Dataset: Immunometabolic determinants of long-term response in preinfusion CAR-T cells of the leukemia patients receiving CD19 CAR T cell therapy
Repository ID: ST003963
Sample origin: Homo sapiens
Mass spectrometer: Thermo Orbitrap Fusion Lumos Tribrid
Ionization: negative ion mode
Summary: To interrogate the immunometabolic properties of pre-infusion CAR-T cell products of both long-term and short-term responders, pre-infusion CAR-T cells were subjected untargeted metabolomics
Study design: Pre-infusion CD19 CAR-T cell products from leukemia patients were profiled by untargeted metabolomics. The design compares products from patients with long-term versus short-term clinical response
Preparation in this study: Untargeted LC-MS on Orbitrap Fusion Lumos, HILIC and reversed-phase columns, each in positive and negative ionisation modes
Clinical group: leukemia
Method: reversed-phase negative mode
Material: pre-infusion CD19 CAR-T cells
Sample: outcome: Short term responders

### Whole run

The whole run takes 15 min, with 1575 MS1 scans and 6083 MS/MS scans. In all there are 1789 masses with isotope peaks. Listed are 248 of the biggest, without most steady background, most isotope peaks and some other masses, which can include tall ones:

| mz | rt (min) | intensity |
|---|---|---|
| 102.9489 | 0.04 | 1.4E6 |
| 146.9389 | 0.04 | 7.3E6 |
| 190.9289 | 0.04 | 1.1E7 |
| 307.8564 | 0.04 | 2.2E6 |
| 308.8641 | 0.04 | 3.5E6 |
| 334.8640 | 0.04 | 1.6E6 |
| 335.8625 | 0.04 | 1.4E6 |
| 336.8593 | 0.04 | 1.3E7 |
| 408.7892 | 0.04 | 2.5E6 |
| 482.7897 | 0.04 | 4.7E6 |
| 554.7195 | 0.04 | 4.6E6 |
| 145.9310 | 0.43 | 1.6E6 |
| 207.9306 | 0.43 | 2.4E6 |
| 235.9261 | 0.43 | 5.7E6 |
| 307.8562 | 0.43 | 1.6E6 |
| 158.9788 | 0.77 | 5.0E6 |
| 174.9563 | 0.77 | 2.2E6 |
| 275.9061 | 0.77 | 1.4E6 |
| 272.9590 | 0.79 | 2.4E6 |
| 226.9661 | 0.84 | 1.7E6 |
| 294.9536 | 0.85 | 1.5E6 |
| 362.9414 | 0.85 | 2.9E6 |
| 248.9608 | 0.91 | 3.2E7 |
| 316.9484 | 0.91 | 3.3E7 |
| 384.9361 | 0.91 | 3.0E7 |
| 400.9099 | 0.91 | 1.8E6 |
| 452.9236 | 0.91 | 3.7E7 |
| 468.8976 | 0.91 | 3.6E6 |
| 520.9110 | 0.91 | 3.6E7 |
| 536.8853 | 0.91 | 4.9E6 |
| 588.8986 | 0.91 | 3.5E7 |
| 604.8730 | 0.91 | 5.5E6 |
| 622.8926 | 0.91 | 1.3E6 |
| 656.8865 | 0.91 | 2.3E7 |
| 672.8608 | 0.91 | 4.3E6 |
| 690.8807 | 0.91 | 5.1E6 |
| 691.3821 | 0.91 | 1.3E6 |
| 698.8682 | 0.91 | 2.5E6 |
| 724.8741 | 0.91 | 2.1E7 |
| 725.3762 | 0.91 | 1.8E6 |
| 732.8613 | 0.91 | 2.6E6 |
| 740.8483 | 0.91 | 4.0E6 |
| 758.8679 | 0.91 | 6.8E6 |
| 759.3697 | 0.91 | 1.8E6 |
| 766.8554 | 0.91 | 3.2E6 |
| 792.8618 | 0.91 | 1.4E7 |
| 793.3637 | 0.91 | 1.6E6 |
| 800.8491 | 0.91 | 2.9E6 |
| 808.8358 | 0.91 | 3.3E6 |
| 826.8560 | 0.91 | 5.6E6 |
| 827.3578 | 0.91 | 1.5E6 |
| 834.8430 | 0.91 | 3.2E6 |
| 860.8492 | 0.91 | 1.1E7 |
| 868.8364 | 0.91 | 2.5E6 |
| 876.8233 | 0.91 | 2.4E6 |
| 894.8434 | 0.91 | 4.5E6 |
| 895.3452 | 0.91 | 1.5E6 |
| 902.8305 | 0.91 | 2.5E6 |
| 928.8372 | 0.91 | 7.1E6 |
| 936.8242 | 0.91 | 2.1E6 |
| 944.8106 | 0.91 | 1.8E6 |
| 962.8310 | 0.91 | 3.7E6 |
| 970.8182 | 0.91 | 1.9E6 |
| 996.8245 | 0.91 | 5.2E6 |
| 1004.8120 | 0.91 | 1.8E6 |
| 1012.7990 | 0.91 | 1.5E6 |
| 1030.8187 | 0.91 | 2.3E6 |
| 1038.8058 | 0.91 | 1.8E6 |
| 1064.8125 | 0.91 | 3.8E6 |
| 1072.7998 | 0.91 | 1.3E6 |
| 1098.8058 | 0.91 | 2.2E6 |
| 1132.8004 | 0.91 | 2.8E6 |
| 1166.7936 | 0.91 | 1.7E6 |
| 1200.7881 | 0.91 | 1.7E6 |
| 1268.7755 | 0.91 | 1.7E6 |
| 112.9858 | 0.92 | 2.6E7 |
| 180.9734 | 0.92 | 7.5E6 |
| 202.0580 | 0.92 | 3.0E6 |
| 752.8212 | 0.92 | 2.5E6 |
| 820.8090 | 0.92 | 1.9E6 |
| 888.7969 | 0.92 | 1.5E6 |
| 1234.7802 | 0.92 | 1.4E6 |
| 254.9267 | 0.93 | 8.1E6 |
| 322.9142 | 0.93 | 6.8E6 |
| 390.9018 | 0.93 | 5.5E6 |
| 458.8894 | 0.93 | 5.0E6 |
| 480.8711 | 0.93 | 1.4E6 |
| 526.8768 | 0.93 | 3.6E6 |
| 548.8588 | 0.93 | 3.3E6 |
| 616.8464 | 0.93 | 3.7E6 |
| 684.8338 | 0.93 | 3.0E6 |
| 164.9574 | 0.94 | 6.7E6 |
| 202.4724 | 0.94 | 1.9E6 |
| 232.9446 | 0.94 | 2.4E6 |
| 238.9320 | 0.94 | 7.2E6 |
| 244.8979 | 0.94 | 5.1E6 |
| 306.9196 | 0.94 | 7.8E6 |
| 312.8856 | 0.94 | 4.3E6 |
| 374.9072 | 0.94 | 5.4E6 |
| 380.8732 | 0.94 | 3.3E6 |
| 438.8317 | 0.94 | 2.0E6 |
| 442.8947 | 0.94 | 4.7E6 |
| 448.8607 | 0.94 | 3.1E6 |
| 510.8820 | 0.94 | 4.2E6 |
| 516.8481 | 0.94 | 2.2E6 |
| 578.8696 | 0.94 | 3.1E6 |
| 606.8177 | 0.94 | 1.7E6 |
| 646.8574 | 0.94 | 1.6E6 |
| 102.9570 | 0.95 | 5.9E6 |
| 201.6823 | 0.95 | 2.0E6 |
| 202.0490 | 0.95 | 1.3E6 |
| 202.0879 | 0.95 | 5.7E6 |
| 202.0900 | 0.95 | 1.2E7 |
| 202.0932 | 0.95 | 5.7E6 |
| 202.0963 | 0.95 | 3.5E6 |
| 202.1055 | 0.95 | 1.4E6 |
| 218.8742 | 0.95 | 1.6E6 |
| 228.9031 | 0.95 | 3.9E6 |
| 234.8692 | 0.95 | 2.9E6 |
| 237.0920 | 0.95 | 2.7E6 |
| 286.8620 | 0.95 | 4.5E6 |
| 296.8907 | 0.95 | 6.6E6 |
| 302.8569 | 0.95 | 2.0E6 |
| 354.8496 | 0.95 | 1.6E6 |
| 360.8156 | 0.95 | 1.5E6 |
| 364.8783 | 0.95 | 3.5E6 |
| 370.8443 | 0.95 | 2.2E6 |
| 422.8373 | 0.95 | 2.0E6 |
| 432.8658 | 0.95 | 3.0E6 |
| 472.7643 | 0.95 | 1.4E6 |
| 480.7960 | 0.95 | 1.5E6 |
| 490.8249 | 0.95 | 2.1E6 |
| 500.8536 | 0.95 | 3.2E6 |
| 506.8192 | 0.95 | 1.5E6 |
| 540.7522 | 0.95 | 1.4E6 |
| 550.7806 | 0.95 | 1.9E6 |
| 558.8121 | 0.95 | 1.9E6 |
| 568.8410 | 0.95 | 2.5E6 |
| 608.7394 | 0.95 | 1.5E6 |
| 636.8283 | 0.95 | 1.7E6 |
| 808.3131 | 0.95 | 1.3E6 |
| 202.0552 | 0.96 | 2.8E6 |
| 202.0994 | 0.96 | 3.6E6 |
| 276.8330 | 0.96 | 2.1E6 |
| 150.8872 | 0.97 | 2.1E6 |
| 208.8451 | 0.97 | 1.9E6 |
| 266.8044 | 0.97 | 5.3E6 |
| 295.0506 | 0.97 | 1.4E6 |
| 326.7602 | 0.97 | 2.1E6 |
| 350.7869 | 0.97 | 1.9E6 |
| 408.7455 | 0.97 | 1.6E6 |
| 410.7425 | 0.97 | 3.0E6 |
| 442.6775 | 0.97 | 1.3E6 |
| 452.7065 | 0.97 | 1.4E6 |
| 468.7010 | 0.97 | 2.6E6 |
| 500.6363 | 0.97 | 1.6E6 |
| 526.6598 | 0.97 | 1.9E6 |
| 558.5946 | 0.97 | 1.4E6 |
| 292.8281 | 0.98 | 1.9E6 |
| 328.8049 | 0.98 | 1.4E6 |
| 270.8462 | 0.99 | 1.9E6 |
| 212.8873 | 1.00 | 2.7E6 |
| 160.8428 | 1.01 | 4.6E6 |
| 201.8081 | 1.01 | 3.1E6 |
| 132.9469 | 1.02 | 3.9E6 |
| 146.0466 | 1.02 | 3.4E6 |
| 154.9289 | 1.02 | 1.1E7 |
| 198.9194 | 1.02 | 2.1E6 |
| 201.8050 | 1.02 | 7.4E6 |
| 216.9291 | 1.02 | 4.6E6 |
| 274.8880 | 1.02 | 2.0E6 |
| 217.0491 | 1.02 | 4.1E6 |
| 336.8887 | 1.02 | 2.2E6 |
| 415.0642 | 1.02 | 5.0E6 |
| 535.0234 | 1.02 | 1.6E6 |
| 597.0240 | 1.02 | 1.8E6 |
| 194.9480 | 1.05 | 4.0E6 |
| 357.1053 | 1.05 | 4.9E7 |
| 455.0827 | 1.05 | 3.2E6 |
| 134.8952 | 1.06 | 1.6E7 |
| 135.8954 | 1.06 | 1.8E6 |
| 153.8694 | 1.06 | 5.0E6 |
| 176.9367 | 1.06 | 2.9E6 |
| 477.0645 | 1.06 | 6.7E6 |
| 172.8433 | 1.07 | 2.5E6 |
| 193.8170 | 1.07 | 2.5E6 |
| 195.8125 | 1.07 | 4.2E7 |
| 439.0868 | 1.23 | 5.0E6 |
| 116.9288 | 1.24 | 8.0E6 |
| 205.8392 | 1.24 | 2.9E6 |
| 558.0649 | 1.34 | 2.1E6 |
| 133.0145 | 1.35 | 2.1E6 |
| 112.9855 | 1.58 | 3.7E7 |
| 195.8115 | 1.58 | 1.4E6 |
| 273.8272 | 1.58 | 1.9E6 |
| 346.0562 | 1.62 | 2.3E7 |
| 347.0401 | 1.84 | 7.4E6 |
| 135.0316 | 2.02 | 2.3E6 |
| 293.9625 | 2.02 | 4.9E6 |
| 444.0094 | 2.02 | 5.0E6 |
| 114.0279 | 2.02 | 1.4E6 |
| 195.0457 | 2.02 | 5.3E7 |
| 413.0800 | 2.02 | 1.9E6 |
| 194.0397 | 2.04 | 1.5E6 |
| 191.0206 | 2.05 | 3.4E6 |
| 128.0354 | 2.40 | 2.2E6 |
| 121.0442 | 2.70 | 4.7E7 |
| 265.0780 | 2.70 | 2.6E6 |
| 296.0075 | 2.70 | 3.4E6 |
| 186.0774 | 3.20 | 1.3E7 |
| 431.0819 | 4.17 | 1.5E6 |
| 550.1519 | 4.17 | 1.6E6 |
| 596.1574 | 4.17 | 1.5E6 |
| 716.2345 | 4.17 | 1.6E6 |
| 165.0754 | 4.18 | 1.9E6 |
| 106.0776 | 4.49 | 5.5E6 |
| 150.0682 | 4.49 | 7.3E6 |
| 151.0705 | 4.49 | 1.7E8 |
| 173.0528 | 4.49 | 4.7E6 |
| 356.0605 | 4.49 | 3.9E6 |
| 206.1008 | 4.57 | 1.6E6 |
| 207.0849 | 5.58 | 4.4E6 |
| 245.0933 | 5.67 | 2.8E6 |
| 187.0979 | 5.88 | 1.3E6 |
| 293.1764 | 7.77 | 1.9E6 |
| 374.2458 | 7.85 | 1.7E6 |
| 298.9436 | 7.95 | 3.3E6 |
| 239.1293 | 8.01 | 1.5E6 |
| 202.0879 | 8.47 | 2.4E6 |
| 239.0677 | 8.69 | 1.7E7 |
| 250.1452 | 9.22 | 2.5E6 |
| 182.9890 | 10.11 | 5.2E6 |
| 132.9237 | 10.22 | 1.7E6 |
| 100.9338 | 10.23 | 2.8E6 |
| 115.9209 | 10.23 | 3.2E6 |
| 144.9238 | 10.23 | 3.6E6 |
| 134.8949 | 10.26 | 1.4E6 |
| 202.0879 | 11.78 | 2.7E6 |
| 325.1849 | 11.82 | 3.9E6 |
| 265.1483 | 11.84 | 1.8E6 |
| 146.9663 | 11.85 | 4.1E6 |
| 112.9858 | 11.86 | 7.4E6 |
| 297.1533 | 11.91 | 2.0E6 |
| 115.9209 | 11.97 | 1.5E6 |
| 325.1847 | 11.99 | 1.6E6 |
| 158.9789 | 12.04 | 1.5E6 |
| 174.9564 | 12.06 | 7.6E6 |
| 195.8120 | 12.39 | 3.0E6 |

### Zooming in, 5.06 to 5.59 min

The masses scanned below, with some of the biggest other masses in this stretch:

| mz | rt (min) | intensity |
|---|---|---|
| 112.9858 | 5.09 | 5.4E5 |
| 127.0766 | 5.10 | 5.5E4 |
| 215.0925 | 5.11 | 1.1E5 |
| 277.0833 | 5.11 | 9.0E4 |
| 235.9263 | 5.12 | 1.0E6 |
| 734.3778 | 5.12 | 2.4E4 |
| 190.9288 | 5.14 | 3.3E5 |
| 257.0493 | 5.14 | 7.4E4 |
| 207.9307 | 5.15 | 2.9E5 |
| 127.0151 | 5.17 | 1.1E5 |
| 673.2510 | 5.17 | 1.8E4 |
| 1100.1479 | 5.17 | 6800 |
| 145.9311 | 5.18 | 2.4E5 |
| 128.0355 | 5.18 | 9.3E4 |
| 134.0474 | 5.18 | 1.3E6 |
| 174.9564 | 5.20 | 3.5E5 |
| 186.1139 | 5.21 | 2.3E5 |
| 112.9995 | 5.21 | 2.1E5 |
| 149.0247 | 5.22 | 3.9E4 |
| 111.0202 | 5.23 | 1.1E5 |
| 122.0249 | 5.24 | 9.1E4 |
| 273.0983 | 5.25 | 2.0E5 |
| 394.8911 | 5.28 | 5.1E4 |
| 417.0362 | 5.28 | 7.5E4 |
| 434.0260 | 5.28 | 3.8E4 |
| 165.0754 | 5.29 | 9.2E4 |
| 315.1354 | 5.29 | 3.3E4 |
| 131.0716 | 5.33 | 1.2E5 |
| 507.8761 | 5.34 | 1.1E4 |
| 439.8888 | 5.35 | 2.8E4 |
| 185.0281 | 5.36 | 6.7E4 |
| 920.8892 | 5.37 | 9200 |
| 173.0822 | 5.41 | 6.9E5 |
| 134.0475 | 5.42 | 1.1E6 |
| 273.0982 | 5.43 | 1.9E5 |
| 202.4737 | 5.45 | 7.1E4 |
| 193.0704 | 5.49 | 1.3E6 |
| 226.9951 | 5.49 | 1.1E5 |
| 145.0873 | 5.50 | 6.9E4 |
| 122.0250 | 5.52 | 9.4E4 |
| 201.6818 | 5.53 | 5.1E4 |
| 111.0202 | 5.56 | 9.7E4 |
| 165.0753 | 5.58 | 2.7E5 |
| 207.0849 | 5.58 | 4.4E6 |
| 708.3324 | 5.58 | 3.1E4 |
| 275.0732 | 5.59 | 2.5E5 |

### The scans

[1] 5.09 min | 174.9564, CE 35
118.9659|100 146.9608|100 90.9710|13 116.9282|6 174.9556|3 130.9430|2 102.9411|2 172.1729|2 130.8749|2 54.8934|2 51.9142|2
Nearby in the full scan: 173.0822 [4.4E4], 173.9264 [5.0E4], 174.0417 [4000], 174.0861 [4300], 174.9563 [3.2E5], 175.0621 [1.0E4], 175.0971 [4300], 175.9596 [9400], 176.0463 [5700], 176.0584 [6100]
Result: Reads as calcium adduct ion (CaC3H3O6-).

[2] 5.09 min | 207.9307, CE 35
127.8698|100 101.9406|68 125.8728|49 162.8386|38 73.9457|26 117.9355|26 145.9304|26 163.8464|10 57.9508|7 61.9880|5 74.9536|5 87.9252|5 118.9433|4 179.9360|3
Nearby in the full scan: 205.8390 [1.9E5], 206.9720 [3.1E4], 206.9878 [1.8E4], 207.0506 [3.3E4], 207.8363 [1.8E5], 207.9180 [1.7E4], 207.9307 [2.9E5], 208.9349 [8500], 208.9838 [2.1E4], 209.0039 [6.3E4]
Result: Likely inorganic or metal-containing ion.

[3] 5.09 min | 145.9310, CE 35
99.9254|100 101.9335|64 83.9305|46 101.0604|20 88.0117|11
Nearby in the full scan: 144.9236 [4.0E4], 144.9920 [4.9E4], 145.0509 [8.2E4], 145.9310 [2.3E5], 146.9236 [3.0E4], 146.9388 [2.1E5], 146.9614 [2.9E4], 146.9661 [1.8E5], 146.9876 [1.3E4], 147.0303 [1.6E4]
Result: Likely inorganic or metal-containing ion.

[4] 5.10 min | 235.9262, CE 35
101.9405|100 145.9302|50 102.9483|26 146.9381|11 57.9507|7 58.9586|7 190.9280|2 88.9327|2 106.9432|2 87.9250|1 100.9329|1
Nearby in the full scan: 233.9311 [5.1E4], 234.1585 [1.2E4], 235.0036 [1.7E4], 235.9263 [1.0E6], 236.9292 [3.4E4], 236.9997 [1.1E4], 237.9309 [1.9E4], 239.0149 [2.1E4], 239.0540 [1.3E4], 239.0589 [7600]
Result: Likely inorganic or metal-containing ion.

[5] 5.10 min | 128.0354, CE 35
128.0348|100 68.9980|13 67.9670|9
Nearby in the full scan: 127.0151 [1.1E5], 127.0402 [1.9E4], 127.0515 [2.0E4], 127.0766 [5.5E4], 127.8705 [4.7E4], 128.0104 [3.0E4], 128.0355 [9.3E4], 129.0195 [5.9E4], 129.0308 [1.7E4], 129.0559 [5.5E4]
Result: The ion is C5H6NO3-. This scan alone may not settle the call.
Fragment ions:
- 128.0348 C5H6NO3- precursor
- 68.9980 C3HO2- loss of C2H5NO

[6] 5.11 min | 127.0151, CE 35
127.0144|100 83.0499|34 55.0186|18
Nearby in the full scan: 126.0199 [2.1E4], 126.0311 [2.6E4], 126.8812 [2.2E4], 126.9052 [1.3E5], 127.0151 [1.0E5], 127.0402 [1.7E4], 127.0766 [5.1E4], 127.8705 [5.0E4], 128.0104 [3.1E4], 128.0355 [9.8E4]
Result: Likely formula C4H4N2O3 ([M-H]-, ion C4H3N2O3-). The spectrum may be mixed.

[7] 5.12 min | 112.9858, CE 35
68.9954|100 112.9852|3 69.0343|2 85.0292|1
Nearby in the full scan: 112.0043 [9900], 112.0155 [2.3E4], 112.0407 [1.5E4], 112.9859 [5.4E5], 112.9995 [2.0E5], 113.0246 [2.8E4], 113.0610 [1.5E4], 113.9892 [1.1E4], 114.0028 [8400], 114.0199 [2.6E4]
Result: Tentatively Trifluoroacetic acid, O=C(O)C(F)(F)F or a related isomer (C2HF3O2, [M-H]-). Likely class: Carboxylic acids and derivatives.
Fragment ions:
- 112.9852 C2F3O2- precursor
- 68.9954 CF3- loss of CO2
Possible structures for C2HF3O2 [M-H]- (probability):
- Trifluoroacetic acid, O=C(O)C(F)(F)F: 49%
- something else: 51%

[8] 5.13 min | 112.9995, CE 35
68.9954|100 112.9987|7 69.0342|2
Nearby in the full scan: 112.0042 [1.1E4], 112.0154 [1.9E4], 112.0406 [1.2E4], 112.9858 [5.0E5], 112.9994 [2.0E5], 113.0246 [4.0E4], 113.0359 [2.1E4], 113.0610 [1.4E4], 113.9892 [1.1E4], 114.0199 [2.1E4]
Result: The ion is C3HN2O3-. Much of the strong signal is not assigned to this ion. The spectrum may be mixed.

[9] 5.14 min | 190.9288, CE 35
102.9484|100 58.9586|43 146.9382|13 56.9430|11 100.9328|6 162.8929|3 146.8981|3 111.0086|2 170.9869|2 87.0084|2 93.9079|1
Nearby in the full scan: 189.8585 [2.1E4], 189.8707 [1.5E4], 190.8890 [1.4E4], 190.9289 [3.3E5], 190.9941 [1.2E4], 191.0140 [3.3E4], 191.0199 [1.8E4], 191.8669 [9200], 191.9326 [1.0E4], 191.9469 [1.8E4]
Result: Likely inorganic or metal-containing ion.

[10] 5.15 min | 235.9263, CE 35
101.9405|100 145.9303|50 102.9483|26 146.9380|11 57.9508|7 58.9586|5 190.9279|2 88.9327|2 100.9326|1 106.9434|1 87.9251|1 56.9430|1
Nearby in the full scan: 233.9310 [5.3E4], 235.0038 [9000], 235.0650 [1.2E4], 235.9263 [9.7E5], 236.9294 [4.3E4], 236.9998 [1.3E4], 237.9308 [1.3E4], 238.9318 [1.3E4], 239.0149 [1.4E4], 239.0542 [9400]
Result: Likely inorganic or metal-containing ion.

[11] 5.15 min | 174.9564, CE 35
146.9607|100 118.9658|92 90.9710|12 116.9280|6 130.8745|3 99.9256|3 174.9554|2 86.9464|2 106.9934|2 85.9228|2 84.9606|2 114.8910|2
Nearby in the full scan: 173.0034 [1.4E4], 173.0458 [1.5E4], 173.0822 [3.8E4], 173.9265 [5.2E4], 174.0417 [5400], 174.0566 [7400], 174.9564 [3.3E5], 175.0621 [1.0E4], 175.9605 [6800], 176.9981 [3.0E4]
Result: Reads as calcium adduct ion (CaC3H3O6-).

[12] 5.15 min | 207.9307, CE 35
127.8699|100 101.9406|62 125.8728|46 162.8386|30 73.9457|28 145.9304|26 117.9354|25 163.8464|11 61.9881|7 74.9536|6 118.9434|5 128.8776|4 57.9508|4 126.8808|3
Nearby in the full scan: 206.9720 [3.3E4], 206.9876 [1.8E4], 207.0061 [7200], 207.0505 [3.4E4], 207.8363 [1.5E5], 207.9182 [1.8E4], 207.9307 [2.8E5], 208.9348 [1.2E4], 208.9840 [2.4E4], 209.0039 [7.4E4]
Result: Likely inorganic or metal-containing ion.

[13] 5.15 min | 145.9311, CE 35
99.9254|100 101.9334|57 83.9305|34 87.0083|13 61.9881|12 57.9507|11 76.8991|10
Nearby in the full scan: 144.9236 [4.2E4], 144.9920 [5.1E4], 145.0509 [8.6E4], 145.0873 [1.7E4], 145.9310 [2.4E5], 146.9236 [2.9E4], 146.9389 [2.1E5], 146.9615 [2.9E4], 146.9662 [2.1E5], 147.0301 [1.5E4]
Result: Likely inorganic or metal-containing ion.

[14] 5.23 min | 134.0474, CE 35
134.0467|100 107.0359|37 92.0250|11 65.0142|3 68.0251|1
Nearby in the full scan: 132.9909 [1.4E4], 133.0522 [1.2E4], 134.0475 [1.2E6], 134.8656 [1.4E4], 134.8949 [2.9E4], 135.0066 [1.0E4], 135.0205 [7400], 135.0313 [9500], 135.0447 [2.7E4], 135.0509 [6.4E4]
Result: Adenine, Nc1nc[nH]c2ncnc1-2; C5H5N5, [M-H]-. No standard was run.
Fragment ions:
- 134.0467 C5H4N5- precursor
- 107.0359 C4H3N4- loss of HCN
- 92.0250 C4H2N3- loss of CH2N2
- 65.0142 C3HN2- loss of C2H3N3
Possible structures for C5H5N5 [M-H]- (probability):
- Adenine, Nc1nc[nH]c2ncnc1-2: 95%
- something else: 5%

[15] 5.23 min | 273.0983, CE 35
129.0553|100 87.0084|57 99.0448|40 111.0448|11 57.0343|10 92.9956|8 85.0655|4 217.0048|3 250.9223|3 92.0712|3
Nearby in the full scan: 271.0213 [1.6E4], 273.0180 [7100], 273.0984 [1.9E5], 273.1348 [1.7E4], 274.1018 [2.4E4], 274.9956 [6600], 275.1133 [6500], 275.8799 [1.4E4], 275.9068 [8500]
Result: Tentative composition C12H17O7-.
Fragment ions:
- 129.0553 C6H9O3-
- 111.0448 C6H7O2-
- 99.0448 C5H7O2-
- 87.0084 C3H3O3-
- 57.0343 C3H5O-

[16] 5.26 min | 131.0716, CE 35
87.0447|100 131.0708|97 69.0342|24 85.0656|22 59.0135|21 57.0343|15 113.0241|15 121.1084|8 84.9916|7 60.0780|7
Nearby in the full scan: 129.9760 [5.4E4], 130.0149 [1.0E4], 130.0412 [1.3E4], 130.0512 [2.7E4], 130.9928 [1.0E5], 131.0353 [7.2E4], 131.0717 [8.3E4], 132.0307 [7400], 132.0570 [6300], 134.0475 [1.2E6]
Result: The ion is C6H11O3-.
Fragment ions:
- 131.0708 C6H11O3- precursor
- 87.0447 C4H7O2- loss of C2H4O
- 85.0656 C5H9O- loss of CH2O2
- 69.0342 C4H5O- loss of C2H6O2
- 59.0135 C2H3O2- loss of C4H8O
- 57.0343 C3H5O- loss of C3H6O2

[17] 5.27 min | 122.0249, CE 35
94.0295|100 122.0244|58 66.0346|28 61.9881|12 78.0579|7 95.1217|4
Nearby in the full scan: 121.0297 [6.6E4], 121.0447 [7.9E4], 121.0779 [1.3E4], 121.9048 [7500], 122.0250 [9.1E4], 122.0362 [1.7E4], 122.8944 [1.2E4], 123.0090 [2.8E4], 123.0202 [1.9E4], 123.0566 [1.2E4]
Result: The ion is C6H4NO2-.
Fragment ions:
- 122.0244 C6H4NO2- precursor
- 94.0295 C5H4NO- loss of CO
- 66.0346 C4H4N- loss of C2O2

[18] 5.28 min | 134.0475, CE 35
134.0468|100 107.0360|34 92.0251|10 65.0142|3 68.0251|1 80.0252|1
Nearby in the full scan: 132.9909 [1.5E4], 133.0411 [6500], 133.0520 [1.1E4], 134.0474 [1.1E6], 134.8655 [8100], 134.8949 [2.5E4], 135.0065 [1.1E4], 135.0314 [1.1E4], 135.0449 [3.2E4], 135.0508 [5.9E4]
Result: [M-H]- of Adenine (C5H5N5); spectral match. Nc1ncnc2[nH]cnc12.
Fragment ions:
- 134.0468 C5H4N5- precursor
- 107.0360 C4H3N4- loss of HCN
- 92.0251 C4H2N3- loss of CH2N2
- 80.0252 C3H2N3- loss of C2H2N2
- 65.0142 C3HN2- loss of C2H3N3

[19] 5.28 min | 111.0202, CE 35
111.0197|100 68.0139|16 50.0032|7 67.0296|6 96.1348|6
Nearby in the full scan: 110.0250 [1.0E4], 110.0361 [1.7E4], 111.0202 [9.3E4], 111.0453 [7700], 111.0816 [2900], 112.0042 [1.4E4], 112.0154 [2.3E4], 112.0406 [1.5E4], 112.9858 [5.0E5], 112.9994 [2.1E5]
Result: Likely formula C4H4N2O2 ([M-H]-, ion C4H3N2O2-).
Fragment ions:
- 111.0197 C4H3N2O2- precursor
- 68.0139 C3H2NO- loss of HNCO
- 67.0296 C3H3N2- loss of CO2
- 50.0032 C3N- loss of CH3NO2

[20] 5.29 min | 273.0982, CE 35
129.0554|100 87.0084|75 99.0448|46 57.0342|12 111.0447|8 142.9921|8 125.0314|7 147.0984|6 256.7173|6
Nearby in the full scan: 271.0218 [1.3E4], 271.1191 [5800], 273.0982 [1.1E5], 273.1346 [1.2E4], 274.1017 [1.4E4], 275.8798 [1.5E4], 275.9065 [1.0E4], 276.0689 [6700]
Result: Tentative composition C12H17O7-.
Fragment ions:
- 129.0554 C6H9O3-
- 111.0447 C6H7O2-
- 99.0448 C5H7O2-
- 87.0084 C3H3O3-
- 57.0342 C3H5O-

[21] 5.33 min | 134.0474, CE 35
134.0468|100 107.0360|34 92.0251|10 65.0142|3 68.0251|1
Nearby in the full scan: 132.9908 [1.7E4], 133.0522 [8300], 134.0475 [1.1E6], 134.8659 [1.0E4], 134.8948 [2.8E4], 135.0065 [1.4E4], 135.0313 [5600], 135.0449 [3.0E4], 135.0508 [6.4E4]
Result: Adenine, Nc1nc[nH]c2ncnc1-2; C5H5N5, [M-H]-. No standard was run.
Fragment ions:
- 134.0468 C5H4N5- precursor
- 107.0360 C4H3N4- loss of HCN
- 92.0251 C4H2N3- loss of CH2N2
- 65.0142 C3HN2- loss of C2H3N3
Possible structures for C5H5N5 [M-H]- (probability):
- Adenine, Nc1nc[nH]c2ncnc1-2: 95%
- something else: 5%

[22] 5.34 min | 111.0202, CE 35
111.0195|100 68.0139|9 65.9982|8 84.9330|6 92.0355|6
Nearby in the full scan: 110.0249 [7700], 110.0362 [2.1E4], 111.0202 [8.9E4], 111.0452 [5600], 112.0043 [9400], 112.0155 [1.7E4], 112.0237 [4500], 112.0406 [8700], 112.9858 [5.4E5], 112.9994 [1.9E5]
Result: Likely formula C4H4N2O2 ([M-H]-, ion C4H3N2O2-).
Fragment ions:
- 111.0195 C4H3N2O2- precursor
- 68.0139 C3H2NO- loss of HNCO
- 65.9982 C3NO- loss of CH3NO
Possible structures for C4H4N2O2 [M-H]- (probability):
- Uracil, O=c1cc[nH]c(=O)[nH]1: 34%
- 4-hydroxy-1H-pyrimidin-6-one, O=c1cc(O)nc[nH]1: 7%
- Cellocidin, NC(=O)C#CC(N)=O: 4%
- something else: 55%

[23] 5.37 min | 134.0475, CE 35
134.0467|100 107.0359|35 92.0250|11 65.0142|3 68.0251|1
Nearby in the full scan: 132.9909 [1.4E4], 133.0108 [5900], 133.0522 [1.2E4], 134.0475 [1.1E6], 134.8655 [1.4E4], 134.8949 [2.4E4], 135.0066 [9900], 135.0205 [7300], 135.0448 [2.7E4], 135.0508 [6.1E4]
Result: Adenine, Nc1nc[nH]c2ncnc1-2; C5H5N5, [M-H]-. No standard was run.
Fragment ions:
- 134.0467 C5H4N5- precursor
- 107.0359 C4H3N4- loss of HCN
- 92.0250 C4H2N3- loss of CH2N2
- 65.0142 C3HN2- loss of C2H3N3
Possible structures for C5H5N5 [M-H]- (probability):
- Adenine, Nc1nc[nH]c2ncnc1-2: 95%
- something else: 5%

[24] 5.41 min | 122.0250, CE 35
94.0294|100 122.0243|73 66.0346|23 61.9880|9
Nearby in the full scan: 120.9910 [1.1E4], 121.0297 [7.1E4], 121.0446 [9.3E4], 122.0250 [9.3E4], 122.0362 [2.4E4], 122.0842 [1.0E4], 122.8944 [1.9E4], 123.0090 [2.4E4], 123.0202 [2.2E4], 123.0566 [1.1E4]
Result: Likely formula C6H5NO2 ([M-H]-, ion C6H4NO2-).
Fragment ions:
- 122.0243 C6H4NO2- precursor
- 94.0294 C5H4NO- loss of CO
- 66.0346 C4H4N- loss of C2O2
Possible structures for C6H5NO2 [M-H]- (probability):
- 1H-pyrrole-2,5-dicarbaldehyde, O=Cc1ccc(C=O)[nH]1: 11%
- 1H-pyrrole-2,4-dicarbaldehyde, O=Cc1c[nH]c(C=O)c1: 11%
- 1H-pyrrole-2,3-dicarbaldehyde, O=Cc1cc[nH]c1C=O: 4%
- something else: 74%

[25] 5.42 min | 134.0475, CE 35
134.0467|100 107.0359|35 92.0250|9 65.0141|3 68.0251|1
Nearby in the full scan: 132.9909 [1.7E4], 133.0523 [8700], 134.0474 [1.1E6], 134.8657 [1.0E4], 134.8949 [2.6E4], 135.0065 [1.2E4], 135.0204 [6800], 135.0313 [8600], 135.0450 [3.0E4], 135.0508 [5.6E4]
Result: Adenine, Nc1nc[nH]c2ncnc1-2; C5H5N5, [M-H]-. No standard was run.
Fragment ions:
- 134.0467 C5H4N5- precursor
- 107.0359 C4H3N4- loss of HCN
- 92.0250 C4H2N3- loss of CH2N2
- 65.0141 C3HN2- loss of C2H3N3
Possible structures for C5H5N5 [M-H]- (probability):
- Adenine, Nc1nc[nH]c2ncnc1-2: 95%
- something else: 5%

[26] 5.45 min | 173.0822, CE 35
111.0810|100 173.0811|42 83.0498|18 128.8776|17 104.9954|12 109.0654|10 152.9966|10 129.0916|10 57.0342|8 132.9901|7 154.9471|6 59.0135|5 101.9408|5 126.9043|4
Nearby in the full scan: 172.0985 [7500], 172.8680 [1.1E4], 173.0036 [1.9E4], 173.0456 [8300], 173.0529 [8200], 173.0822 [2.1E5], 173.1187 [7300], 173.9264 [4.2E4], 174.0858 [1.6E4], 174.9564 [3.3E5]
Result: Likely formula C8H14O4 ([M-H]-, ion C8H13O4-). Likely class: Fatty Acyls.
Fragment ions:
- 173.0811 C8H13O4- precursor
- 129.0916 C7H13O2- loss of CO2
- 111.0810 C7H11O- loss of CH2O3
- 109.0654 C7H9O- loss of CH2O2 + H2O
- 83.0498 C5H7O- loss of C3H6O3
- 59.0135 C2H3O2-
- 57.0342 C3H5O-
Possible structures for C8H14O4 [M-H]- (probability):
- Suberic acid, O=C(O)CCCCCCC(=O)O: 44%
- something else: 56%

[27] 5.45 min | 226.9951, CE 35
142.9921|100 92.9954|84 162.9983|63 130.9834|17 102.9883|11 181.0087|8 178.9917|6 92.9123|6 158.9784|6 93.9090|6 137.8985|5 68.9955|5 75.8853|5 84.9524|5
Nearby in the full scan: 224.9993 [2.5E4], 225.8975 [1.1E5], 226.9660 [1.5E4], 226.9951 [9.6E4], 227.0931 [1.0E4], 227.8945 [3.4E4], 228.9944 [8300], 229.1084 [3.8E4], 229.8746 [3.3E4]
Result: The ion is C5H2F7O2-.
Fragment ions:
- 162.9983 C4HF6- loss of CHFO2
- 142.9921 C4F5- loss of CH2F2O2
- 92.9954 C3F3-
- 68.9955 CF3-

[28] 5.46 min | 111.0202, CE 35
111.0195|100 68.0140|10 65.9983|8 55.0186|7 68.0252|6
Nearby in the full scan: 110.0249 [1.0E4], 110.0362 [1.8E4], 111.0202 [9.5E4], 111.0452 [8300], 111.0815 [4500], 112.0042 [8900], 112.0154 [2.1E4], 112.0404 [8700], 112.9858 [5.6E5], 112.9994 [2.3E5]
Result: Likely formula C4H4N2O2 ([M-H]-, ion C4H3N2O2-).
Fragment ions:
- 111.0195 C4H3N2O2- precursor
- 68.0140 C3H2NO- loss of HNCO
- 65.9983 C3NO- loss of CH3NO
- 55.0186 C3H3O- loss of CN2O
Possible structures for C4H4N2O2 [M-H]- (probability):
- Uracil, O=c1cc[nH]c(=O)[nH]1: 34%
- 4-hydroxy-1H-pyrimidin-6-one, O=c1cc(O)nc[nH]1: 6%
- Cellocidin, NC(=O)C#CC(N)=O: 6%
- something else: 54%

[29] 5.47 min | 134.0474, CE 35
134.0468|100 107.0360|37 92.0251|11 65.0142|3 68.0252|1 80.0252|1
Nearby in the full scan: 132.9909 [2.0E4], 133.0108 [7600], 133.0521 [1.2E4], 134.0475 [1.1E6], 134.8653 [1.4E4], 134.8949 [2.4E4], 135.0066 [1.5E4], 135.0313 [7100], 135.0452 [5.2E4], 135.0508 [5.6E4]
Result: Putatively Adenine (C5H5N5, [M-H]-): Nc1ncnc2[nH]cnc12.
Fragment ions:
- 134.0468 C5H4N5- precursor
- 107.0360 C4H3N4- loss of HCN
- 92.0251 C4H2N3- loss of CH2N2
- 80.0252 C3H2N3- loss of C2H2N2
- 65.0142 C3HN2- loss of C2H3N3

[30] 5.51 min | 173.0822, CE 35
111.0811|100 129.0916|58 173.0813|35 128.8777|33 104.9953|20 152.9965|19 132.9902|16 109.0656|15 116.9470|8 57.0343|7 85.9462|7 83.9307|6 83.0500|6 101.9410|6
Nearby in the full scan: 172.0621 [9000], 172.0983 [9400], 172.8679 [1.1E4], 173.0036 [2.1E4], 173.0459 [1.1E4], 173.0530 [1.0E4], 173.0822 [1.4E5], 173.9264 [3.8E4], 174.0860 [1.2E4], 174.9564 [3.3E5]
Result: Likely formula C8H14O4 ([M-H]-, ion C8H13O4-). Likely class: Fatty Acyls.
Fragment ions:
- 173.0813 C8H13O4- precursor
- 129.0916 C7H13O2- loss of CO2
- 111.0811 C7H11O- loss of CH2O3
- 109.0656 C7H9O- loss of CH2O2 + H2O
- 83.0500 C5H7O- loss of C3H6O3
- 57.0343 C3H5O-
Possible structures for C8H14O4 [M-H]- (probability):
- Suberic acid, O=C(O)CCCCCCC(=O)O: 43%
- something else: 57%

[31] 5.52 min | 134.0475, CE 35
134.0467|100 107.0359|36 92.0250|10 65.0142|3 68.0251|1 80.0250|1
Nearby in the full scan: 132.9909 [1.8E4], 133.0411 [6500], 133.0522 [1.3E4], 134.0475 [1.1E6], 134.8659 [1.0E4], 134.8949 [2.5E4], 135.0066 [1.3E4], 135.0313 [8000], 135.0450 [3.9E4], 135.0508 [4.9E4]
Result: C5H5N5, seen as [M-H]-. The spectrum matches Adenine, Nc1ncnc2[nH]cnc12 (MSI level 2).
Fragment ions:
- 134.0467 C5H4N5- precursor
- 107.0359 C4H3N4- loss of HCN
- 92.0250 C4H2N3- loss of CH2N2
- 80.0250 C3H2N3- loss of C2H2N2
- 65.0142 C3HN2- loss of C2H3N3

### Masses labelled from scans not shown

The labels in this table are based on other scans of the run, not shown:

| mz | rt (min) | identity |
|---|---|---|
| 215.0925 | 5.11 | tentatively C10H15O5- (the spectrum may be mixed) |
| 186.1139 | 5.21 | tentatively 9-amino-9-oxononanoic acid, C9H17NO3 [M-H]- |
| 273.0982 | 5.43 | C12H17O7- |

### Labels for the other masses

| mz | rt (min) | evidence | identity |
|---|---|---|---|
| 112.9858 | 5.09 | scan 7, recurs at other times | tentatively Trifluoroacetic acid or an isomer, C2HF3O2 [M-H]-, usually a lab contaminant (perhaps background, or a peak's tail) |
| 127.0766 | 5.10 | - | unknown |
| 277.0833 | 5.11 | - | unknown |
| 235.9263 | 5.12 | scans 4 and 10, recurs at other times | probably an inorganic or metal-containing ion (perhaps background, or a peak's tail) |
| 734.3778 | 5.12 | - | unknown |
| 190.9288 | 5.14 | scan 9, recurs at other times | probably an inorganic or metal-containing ion (perhaps background, or a peak's tail) |
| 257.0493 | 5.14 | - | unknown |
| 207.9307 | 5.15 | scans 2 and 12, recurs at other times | probably an inorganic or metal-containing ion (perhaps background, or a peak's tail) |
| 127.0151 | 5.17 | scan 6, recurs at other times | probably C4H4N2O3 [M-H]- (the spectrum may be mixed) (perhaps background, or a peak's tail) |
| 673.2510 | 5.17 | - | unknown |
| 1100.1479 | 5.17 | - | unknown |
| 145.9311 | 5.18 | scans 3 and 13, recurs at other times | probably an inorganic or metal-containing ion (perhaps background, or a peak's tail) |
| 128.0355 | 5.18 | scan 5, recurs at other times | probably C5H6NO3- (perhaps background, or a peak's tail) |
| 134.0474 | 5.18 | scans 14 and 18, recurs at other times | Adenine, C5H5N5 [M-H]- (perhaps background, or a peak's tail) |
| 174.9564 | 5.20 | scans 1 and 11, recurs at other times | probably a calcium adduct ion (perhaps background, or a peak's tail) |
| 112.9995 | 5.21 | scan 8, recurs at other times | probably C3HN2O3- (the spectrum may be mixed) (perhaps background, or a peak's tail) |
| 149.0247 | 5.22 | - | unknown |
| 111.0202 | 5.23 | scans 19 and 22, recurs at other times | probably C4H4N2O2 [M-H]- (perhaps background, or a peak's tail) |
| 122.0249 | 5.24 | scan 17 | C6H4NO2- |
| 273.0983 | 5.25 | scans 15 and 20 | tentatively C12H17O7- |
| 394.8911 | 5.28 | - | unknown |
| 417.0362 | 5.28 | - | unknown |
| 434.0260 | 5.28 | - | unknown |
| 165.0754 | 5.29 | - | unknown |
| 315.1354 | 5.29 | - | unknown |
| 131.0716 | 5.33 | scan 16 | C6H11O3- |
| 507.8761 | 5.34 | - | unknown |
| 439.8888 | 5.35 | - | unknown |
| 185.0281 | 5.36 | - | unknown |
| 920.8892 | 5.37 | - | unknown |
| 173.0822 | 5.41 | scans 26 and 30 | probably C8H14O4 [M-H]- |
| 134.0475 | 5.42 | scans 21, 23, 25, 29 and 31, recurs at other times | Adenine, C5H5N5 [M-H]- (perhaps background, or a peak's tail) |
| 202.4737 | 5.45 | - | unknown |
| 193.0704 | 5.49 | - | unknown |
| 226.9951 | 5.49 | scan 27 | C5H2F7O2- |
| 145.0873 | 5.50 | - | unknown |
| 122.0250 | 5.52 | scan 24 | probably C6H5NO2 [M-H]- |
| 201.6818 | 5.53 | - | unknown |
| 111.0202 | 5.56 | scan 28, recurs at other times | probably C4H4N2O2 [M-H]- (perhaps background, or a peak's tail) |
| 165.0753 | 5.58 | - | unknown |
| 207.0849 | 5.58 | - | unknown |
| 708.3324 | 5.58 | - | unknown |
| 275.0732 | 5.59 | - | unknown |